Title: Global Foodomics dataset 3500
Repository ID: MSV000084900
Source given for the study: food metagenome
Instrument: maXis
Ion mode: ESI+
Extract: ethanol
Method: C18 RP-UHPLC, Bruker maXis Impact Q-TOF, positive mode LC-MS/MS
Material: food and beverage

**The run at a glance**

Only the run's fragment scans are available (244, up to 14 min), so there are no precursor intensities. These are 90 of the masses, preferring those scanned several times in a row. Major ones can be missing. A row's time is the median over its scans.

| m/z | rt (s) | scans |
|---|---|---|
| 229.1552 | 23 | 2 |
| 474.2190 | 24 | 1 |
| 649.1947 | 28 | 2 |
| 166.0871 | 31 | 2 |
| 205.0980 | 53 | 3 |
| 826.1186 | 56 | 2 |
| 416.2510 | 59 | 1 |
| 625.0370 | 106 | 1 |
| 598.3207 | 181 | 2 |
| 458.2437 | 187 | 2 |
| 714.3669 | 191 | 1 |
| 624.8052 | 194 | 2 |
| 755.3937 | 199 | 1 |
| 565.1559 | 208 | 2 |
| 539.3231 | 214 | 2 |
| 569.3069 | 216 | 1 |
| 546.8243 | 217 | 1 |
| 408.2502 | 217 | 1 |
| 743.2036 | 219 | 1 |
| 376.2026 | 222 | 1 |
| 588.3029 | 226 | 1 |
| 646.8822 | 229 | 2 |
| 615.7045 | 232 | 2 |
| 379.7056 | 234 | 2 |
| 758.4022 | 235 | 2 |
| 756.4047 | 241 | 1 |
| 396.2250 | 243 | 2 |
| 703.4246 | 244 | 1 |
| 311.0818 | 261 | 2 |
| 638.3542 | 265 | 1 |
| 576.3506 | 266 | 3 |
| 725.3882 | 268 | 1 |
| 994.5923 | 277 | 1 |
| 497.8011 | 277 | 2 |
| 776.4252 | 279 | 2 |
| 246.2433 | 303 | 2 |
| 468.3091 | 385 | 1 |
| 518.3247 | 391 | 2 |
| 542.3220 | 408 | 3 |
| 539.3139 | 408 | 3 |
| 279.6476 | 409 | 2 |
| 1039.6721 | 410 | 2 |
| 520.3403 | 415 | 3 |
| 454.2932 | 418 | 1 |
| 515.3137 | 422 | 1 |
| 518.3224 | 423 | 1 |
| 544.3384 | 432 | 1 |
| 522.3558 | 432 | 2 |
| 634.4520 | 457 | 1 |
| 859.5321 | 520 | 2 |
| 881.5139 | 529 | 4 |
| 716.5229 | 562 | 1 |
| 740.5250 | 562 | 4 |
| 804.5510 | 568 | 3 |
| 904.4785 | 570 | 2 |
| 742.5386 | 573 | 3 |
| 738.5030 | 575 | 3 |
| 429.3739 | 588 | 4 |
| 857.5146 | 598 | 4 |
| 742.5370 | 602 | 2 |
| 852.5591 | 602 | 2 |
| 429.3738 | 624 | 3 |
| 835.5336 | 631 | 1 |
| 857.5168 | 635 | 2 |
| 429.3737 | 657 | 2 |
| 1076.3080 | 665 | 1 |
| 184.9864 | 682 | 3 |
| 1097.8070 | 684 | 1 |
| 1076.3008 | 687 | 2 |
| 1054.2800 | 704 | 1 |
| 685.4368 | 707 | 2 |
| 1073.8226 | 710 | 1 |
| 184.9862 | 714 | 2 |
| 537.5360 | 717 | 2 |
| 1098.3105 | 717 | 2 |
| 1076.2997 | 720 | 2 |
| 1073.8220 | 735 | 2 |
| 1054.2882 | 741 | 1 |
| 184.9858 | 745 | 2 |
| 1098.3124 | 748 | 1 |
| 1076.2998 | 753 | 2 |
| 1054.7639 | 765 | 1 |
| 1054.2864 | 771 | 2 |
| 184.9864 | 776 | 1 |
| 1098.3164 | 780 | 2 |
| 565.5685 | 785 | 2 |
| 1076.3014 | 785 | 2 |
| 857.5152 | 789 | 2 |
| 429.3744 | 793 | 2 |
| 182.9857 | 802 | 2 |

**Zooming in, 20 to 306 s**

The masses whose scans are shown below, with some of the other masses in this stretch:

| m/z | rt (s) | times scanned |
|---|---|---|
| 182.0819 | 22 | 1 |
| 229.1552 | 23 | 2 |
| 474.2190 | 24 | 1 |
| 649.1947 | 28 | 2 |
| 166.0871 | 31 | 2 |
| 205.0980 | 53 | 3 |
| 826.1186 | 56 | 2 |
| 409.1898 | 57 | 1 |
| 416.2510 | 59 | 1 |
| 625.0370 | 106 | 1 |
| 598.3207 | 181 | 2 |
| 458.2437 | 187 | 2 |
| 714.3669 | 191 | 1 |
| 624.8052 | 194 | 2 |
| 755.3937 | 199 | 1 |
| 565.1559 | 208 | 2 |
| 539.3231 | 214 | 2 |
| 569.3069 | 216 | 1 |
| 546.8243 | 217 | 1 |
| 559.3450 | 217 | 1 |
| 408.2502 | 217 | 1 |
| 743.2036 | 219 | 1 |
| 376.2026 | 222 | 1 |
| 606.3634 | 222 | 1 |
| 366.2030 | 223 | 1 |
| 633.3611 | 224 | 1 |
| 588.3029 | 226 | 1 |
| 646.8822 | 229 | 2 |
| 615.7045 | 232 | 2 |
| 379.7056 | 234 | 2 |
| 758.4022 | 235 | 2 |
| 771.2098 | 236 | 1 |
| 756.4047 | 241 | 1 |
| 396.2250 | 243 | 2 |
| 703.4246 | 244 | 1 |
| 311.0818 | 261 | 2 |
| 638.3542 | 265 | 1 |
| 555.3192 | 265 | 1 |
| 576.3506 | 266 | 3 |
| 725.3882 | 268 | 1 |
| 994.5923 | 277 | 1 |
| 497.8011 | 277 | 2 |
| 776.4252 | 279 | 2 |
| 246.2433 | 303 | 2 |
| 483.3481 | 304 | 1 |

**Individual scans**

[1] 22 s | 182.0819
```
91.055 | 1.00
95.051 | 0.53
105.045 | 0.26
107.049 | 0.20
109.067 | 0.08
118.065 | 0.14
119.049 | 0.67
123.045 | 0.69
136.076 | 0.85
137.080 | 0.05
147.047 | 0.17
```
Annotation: Level 2: Tyrosine | C9H11NO3 | [M+H]+ | NC(Cc1ccc(O)cc1)C(=O)O.
Peak assignments: 91.055: C7H7+ benzyl/tropylium; 107.049: C7H7O+ hydroxybenzyl; 118.065: C8H8N+ (CH2O2 + H2O lost); 119.049: C8H7O+ (CH5NO2 lost); 123.045: C7H7O2+ (C2H5NO lost); 136.076: C8H10NO+ tyrosine immonium

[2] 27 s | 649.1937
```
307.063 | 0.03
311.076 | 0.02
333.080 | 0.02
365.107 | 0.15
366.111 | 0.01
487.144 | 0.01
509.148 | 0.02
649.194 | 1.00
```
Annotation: C25H38NaO18+; most likely C25H38O18 as [M+Na]+. No structure assigned.
Peak assignments: 307.063: C9H16NaO10+; 333.080: C11H18NaO10+; 365.107: C12H22NaO11+; 487.144: C19H28NaO13+; 509.148: C18H30NaO15+; 649.194: C25H38NaO18+ precursor

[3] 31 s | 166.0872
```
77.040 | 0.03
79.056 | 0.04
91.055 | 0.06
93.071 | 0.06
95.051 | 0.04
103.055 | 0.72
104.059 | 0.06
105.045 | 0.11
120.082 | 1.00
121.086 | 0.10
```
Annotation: Putatively Phenylalanine (C9H11NO2, [M+H]+): c1cccc(CC(N)C(=O)O)c1.
Peak assignments: 91.055: C7H7+ benzyl/tropylium; 93.071: C7H9+ (C2H3NO2 lost); 103.055: C8H7+ (CH5NO2 lost); 120.082: C8H10N+ phenylalanine immonium

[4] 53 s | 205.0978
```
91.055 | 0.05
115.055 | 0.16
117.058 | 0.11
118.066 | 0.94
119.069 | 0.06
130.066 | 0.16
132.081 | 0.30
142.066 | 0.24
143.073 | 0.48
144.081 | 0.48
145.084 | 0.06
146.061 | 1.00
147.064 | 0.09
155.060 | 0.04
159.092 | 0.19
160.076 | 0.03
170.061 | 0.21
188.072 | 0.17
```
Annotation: [M+H]+ of Tryptophan (C11H12N2O2); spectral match. NC(Cc1c[nH]c2ccccc12)C(=O)O.
Peak assignments: 91.055: C7H7+; 115.055: C9H7+ (C2H6N2O2 lost); 117.058: C8H7N+•; 118.066: C8H8N+ (C3H5NO2 lost); 130.066: C9H8N+ indolylmethyl (quinolinium); 132.081: C9H10N+ (C2H3NO2 lost); 142.066: C10H8N+ (CH5NO2 lost); 143.073: C10H9N+•; 144.081: C10H10N+ (CH3NO2 lost); 146.061: C9H8NO+ (C2H5NO lost); 159.092: C10H11N2+ tryptophan immonium; 170.061: C11H8NO+ (H2O + NH3 lost); 188.072: C11H10NO2+ (NH3 lost)

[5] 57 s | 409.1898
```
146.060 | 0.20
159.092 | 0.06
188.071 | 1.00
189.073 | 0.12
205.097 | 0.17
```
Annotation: Comes out with scan 4, and the two masses fit one molecule, C11H12N2O2, as [M+H]+ there and [2M+H]+ here. That would make the ion C22H25N4O4+.
Peak assignments: 146.060: C9H8NO+; 159.092: C10H11N2+; 188.071: C11H10NO2+; 205.097: C11H13N2O2+

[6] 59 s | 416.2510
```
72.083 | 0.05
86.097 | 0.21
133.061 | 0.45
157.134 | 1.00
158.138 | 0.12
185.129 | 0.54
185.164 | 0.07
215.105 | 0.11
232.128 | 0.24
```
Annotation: C18H34N5O6+; most likely C18H33N5O6 as [M+H]+. No structure assigned.
Chance of each structure for C18H33N5O6 [M+H]+: 7% CC(C)CC(NC(=O)C(C)N)C(=O)NC(C(=O)NC(CC(N)=O)C(=O)O)C(C)C (in silico); 4% CCC(C)C(NC(=O)C(C)N)C(=O)NC(C(=O)NC(CC(N)=O)C(=O)O)C(C)C (in silico); 89% other
Peak assignments: 86.097: C5H12N+; 133.061: C4H9N2O3+; 157.134: C8H17N2O+; 185.129: C9H17N2O2+; 215.105: C9H15N2O4+

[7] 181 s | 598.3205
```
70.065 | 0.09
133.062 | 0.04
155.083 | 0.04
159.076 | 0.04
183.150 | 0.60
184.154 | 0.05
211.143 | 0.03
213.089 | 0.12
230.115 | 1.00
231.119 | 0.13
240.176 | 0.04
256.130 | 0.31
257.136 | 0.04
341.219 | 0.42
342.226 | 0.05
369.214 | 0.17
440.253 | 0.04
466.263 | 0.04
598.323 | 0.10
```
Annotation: C26H44N7O9+; most likely C26H43N7O9 as [M+H]+. No structure assigned.
Chance of each structure for C26H43N7O9 [M+H]+: 15% CCC(C)C(NC(=O)C1CCCN1C(=O)CNC(=O)C(N)C(C)O)C(=O)N1CCCC1C(=O)NC(CC(N)=O)C(=O)O (in silico); 85% other
Peak assignments: 70.065: C4H8N+; 133.062: C4H9N2O3+; 183.150: C10H19N2O+; 598.323: C26H44N7O9+ precursor

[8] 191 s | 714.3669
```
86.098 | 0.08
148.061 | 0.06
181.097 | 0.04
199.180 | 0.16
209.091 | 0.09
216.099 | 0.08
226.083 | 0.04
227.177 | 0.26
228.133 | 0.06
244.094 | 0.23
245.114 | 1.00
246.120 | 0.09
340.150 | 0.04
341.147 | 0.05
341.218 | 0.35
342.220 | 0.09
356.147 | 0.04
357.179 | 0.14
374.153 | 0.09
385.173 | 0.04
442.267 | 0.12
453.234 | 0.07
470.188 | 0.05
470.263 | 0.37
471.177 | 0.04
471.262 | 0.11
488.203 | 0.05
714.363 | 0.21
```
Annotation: C31H52N7O12+; most likely C31H51N7O12 as [M+H]+. No structure assigned.
Peak assignments: 86.098: C5H12N+; 148.061: C5H10NO4+; 199.180: C11H23N2O+; 227.177: C12H23N2O2+; 245.114: C10H17N2O5+; 488.203: C19H30N5O10+; 714.363: C31H52N7O12+ precursor

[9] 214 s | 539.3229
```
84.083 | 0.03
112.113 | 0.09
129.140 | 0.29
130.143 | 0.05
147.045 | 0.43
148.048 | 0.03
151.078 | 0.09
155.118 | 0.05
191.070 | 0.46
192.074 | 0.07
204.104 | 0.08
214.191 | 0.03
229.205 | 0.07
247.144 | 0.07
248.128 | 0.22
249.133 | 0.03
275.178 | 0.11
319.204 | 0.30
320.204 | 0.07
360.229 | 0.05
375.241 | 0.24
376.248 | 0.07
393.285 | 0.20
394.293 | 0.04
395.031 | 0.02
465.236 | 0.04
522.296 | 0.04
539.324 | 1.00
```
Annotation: C30H43N4O5+; most likely C30H42N4O5 as [M+H]+. No structure assigned.
Chance of each structure for C30H42N4O5 [M+H]+: 13% COc1ccc(C=CC(=O)N2CCCCNCCCNC(c3ccc(O)cc3)CC(=O)NCCC2)cc1OC (in silico); 87% other
Peak assignments: 112.113: C7H14N+; 129.140: C7H17N2+; 147.045: C9H7O2+; 155.118: C8H15N2O+; 214.191: C11H24N3O+; 247.144: C14H19N2O2+; 275.178: C16H23N2O2+; 319.204: C18H27N2O3+; 320.204: C22H26NO+; 360.229: C20H30N3O3+; 375.241: C20H31N4O3+; 522.296: C30H40N3O5+ (NH3 lost); 539.324: C30H43N4O5+ precursor

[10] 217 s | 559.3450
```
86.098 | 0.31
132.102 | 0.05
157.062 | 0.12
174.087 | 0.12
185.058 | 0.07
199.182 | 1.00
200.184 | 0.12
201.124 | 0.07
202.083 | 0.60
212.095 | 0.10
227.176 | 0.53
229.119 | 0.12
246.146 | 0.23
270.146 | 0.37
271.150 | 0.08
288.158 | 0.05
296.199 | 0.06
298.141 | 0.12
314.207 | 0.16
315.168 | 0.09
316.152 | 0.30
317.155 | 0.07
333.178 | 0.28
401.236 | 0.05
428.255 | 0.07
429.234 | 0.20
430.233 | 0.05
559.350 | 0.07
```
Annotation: C25H47N6O8+; most likely C25H46N6O8 as [M+H]+. No structure assigned.
Peak assignments: 86.098: C5H12N+; 132.102: C6H14NO2+; 157.062: C6H9N2O3+; 174.087: C6H12N3O3+; 185.058: C8H5N6+; 199.182: C11H23N2O+; 201.124: C9H17N2O3+; 202.083: C7H12N3O4+; 227.176: C12H23N2O2+; 229.119: C10H17N2O4+; 246.146: C10H20N3O4+; 270.146: C12H20N3O4+; 298.141: C13H20N3O5+; 315.168: C13H23N4O5+; 316.152: C13H22N3O6+; 333.178: C13H25N4O6+; 429.234: C19H33N4O7+; 559.350: C25H47N6O8+ precursor

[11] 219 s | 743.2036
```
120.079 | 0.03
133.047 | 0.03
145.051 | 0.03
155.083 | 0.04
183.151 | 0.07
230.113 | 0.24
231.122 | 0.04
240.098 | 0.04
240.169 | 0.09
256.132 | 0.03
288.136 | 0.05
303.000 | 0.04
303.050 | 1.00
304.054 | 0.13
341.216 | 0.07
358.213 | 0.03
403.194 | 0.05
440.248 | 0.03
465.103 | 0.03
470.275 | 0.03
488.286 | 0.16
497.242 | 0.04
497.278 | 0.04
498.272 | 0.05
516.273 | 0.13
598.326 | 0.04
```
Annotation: Ion formula C32H39O20+; adduct and structure open. Likely class: Flavonoids.
Peak assignments: 303.000: C10H7O11+; 303.050: C15H11O7+; 403.194: C26H27O4+

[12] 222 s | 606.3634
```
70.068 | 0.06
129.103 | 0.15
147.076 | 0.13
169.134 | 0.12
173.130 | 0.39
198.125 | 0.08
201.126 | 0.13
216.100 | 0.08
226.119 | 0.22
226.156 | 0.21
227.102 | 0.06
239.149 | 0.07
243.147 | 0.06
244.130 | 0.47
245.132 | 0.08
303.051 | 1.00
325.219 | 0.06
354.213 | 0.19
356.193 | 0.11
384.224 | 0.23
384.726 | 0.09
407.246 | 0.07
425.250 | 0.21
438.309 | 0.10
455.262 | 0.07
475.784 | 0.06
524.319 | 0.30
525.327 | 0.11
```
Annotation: Ion formula probably C26H54NO14+. What was isolated is the M+2 isotope of that ion.

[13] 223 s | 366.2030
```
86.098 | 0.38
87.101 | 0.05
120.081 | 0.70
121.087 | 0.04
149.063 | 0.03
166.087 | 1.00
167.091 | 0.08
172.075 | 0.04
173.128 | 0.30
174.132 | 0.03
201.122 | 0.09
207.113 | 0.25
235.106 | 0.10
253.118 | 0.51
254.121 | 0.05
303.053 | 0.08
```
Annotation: C18H28N3O5+; most likely C18H27N3O5 as [M+H]+. No structure assigned.
Chance of each structure for C18H27N3O5 [M+H]+: 50% Ile-Ser-Phe, CCC(C)C(N)C(=O)NC(CO)C(=O)NC(Cc1ccccc1)C(=O)O; 12% Leu-Ser-Phe, CC(C)CC(N)C(=O)NC(CO)C(=O)NC(Cc1ccccc1)C(=O)O; 38% other
Peak assignments: 86.098: C5H12N+; 120.081: C8H10N+; 166.087: C9H12NO2+; 173.128: C8H17N2O2+; 207.113: C11H15N2O2+; 253.118: C12H17N2O4+

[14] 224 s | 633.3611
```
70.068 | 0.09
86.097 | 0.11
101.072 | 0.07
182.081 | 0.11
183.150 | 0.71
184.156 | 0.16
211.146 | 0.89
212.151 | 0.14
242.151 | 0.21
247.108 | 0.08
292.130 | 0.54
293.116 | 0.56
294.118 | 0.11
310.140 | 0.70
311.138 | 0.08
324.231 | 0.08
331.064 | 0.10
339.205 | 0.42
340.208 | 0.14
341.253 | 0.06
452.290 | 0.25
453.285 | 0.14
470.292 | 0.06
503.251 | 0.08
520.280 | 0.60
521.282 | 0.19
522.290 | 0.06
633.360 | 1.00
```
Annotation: C31H49N6O8+; most likely C31H48N6O8 as [M+H]+. No structure assigned.
Peak assignments: 86.097: C5H12N+; 101.072: C4H9N2O+; 183.150: C10H19N2O+; 211.146: C11H19N2O2+; 242.151: C11H20N3O3+; 247.108: C13H15N2O3+; 292.130: C14H18N3O4+; 310.140: C14H20N3O5+; 341.253: C12H33N6O5+; 503.251: C25H35N4O7+; 633.360: C31H49N6O8+ precursor

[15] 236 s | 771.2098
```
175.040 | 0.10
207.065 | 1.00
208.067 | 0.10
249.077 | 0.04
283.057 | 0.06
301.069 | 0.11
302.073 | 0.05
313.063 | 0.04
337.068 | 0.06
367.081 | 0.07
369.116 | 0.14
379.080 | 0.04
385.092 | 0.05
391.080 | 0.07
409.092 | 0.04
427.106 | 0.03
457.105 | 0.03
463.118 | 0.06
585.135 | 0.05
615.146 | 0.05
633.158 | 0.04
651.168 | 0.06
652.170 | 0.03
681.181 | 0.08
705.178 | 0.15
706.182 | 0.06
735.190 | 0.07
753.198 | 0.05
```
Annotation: Ion formula probably C37H39O18+. This scan alone may not settle the call.
Peak assignments: 175.040: C10H7O3+; 207.065: C11H11O4+; 249.077: C13H13O5+; 367.081: C20H15O7+; 369.116: C24H17O4+; 385.092: C20H17O8+; 409.092: C22H17O8+; 681.181: C34H33O15+ (C3H6O3 lost)

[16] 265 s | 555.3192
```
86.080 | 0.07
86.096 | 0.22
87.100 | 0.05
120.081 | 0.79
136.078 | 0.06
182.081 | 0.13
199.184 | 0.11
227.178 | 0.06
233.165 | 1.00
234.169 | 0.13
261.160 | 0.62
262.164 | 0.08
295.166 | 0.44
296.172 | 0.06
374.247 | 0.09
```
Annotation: C30H43N4O6+; most likely C30H42N4O6 as [M+H]+. No structure assigned.
Chance of each structure for C30H42N4O6 [M+H]+: 7% CC(C)CC(NC(=O)C(N)Cc1ccccc1)C(=O)NC(CC(C)C)C(=O)NC(Cc1ccc(O)cc1)C(=O)O (in silico); 4% CCC(C)C(NC(=O)C(N)Cc1ccccc1)C(=O)NC(CC(C)C)C(=O)NC(Cc1ccc(O)cc1)C(=O)O (in silico); 89% other
Peak assignments: 86.096: C5H12N+; 120.081: C8H10N+; 227.178: C12H23N2O2+; 233.165: C14H21N2O+; 261.160: C15H21N2O2+; 295.166: C15H23N2O4+

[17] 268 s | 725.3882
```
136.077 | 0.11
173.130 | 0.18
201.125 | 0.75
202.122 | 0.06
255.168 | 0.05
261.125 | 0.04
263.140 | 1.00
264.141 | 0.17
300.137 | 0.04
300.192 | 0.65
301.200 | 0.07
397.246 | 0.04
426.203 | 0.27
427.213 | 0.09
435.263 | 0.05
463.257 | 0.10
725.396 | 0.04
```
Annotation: C37H53N6O9+; most likely C37H52N6O9 as [M+H]+. No structure assigned.
Chance of each structure for C37H52N6O9 [M+H]+: 10% CC(C)CC(NC(=O)C(N)CO)C(=O)NC(C(=O)NC(Cc1ccc(O)cc1)C(=O)N1CCCC1C(=O)NC(Cc1ccccc1)C(=O)O)C(C)C (in silico); 90% other
Peak assignments: 136.077: C8H10NO+; 173.130: C8H17N2O2+; 201.125: C9H17N2O3+; 255.168: C8H23N4O5+; 261.125: C14H17N2O3+; 263.140: C14H19N2O3+; 301.200: C12H25N6O3+; 426.203: C23H28N3O5+; 463.257: C23H35N4O6+; 725.396: C37H53N6O9+ precursor

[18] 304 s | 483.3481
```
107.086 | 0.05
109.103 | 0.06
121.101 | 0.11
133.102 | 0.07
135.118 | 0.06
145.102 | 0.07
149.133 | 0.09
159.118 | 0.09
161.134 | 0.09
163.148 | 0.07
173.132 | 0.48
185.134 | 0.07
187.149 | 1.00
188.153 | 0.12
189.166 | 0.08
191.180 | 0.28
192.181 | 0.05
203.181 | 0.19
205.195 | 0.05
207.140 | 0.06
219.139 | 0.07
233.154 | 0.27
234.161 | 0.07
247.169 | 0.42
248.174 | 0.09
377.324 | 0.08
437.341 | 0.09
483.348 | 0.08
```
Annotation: Ion formula C31H47O4+; adduct and structure open.
Peak assignments: 107.086: C8H11+; 121.101: C9H13+; 133.102: C10H13+; 145.102: C11H13+; 149.133: C11H17+; 159.118: C12H15+; 161.134: C12H17+; 163.148: C12H19+; 173.132: C13H17+; 185.134: C14H17+; 187.149: C14H19+; 189.166: C14H21+; 191.180: C14H23+; 203.181: C15H23+; 205.195: C15H25+; 207.140: C13H19O2+; 219.139: C14H19O2+; 233.154: C15H21O2+; 247.169: C16H23O2+; 437.341: C30H45O2+ (CH2O2 lost); 483.348: C31H47O4+ precursor

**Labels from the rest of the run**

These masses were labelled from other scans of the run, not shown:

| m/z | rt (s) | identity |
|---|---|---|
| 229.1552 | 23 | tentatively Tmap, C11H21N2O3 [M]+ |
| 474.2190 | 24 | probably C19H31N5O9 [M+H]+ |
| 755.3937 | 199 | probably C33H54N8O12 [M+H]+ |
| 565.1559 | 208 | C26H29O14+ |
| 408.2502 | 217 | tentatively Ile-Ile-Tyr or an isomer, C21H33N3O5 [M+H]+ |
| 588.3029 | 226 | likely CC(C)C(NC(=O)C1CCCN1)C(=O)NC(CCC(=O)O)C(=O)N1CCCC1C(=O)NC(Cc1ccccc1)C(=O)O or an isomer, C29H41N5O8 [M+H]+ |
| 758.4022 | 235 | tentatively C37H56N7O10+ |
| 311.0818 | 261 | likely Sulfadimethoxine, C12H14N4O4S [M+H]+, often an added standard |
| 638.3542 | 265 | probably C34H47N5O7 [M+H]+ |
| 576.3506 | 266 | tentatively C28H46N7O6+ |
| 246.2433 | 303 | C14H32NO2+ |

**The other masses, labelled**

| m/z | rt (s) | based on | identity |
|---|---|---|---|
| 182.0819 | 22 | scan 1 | putatively Tyrosine, C9H11NO3 [M+H]+ |
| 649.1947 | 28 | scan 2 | probably C25H38O18 [M+Na]+ |
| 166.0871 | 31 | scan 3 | putatively Phenylalanine, C9H11NO2 [M+H]+ |
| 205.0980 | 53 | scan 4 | putatively Tryptophan, C11H12N2O2 [M+H]+ |
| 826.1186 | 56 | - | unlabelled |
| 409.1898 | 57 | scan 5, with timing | probably [2M+H]+ of the molecule that gives 205.0980 (putatively Tryptophan) |
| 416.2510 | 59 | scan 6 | probably C18H33N5O6 [M+H]+ |
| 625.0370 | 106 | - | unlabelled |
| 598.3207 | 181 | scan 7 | probably C26H43N7O9 [M+H]+ |
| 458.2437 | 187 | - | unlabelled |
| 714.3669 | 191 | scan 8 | probably C31H51N7O12 [M+H]+ |
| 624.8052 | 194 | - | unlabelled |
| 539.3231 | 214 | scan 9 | probably C30H42N4O5 [M+H]+ |
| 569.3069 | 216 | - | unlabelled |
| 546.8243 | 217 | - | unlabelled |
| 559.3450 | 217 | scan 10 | probably C25H46N6O8 [M+H]+ |
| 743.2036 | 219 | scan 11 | C32H39O20+ |
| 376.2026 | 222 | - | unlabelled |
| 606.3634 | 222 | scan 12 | perhaps an isotope peak of C26H54NO14+ |
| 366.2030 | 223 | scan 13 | probably C18H27N3O5 [M+H]+ |
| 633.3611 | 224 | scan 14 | probably C31H48N6O8 [M+H]+ |
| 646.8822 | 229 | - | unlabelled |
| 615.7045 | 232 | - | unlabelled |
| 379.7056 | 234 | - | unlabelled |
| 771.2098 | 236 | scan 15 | tentatively C37H39O18+ |
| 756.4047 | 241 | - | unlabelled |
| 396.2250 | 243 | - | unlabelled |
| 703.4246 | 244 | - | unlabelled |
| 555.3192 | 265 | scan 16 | probably C30H42N4O6 [M+H]+ |
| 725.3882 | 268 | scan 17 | probably C37H52N6O9 [M+H]+ |
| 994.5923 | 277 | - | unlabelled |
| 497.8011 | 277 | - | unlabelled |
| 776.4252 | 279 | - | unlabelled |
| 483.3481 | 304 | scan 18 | C31H47O4+ |

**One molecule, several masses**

- At 53 s, 2 masses probably come from one molecule, putatively Tryptophan (C11H12N2O2): 205.0980 [M+H]+ and 409.1898 [2M+H]+.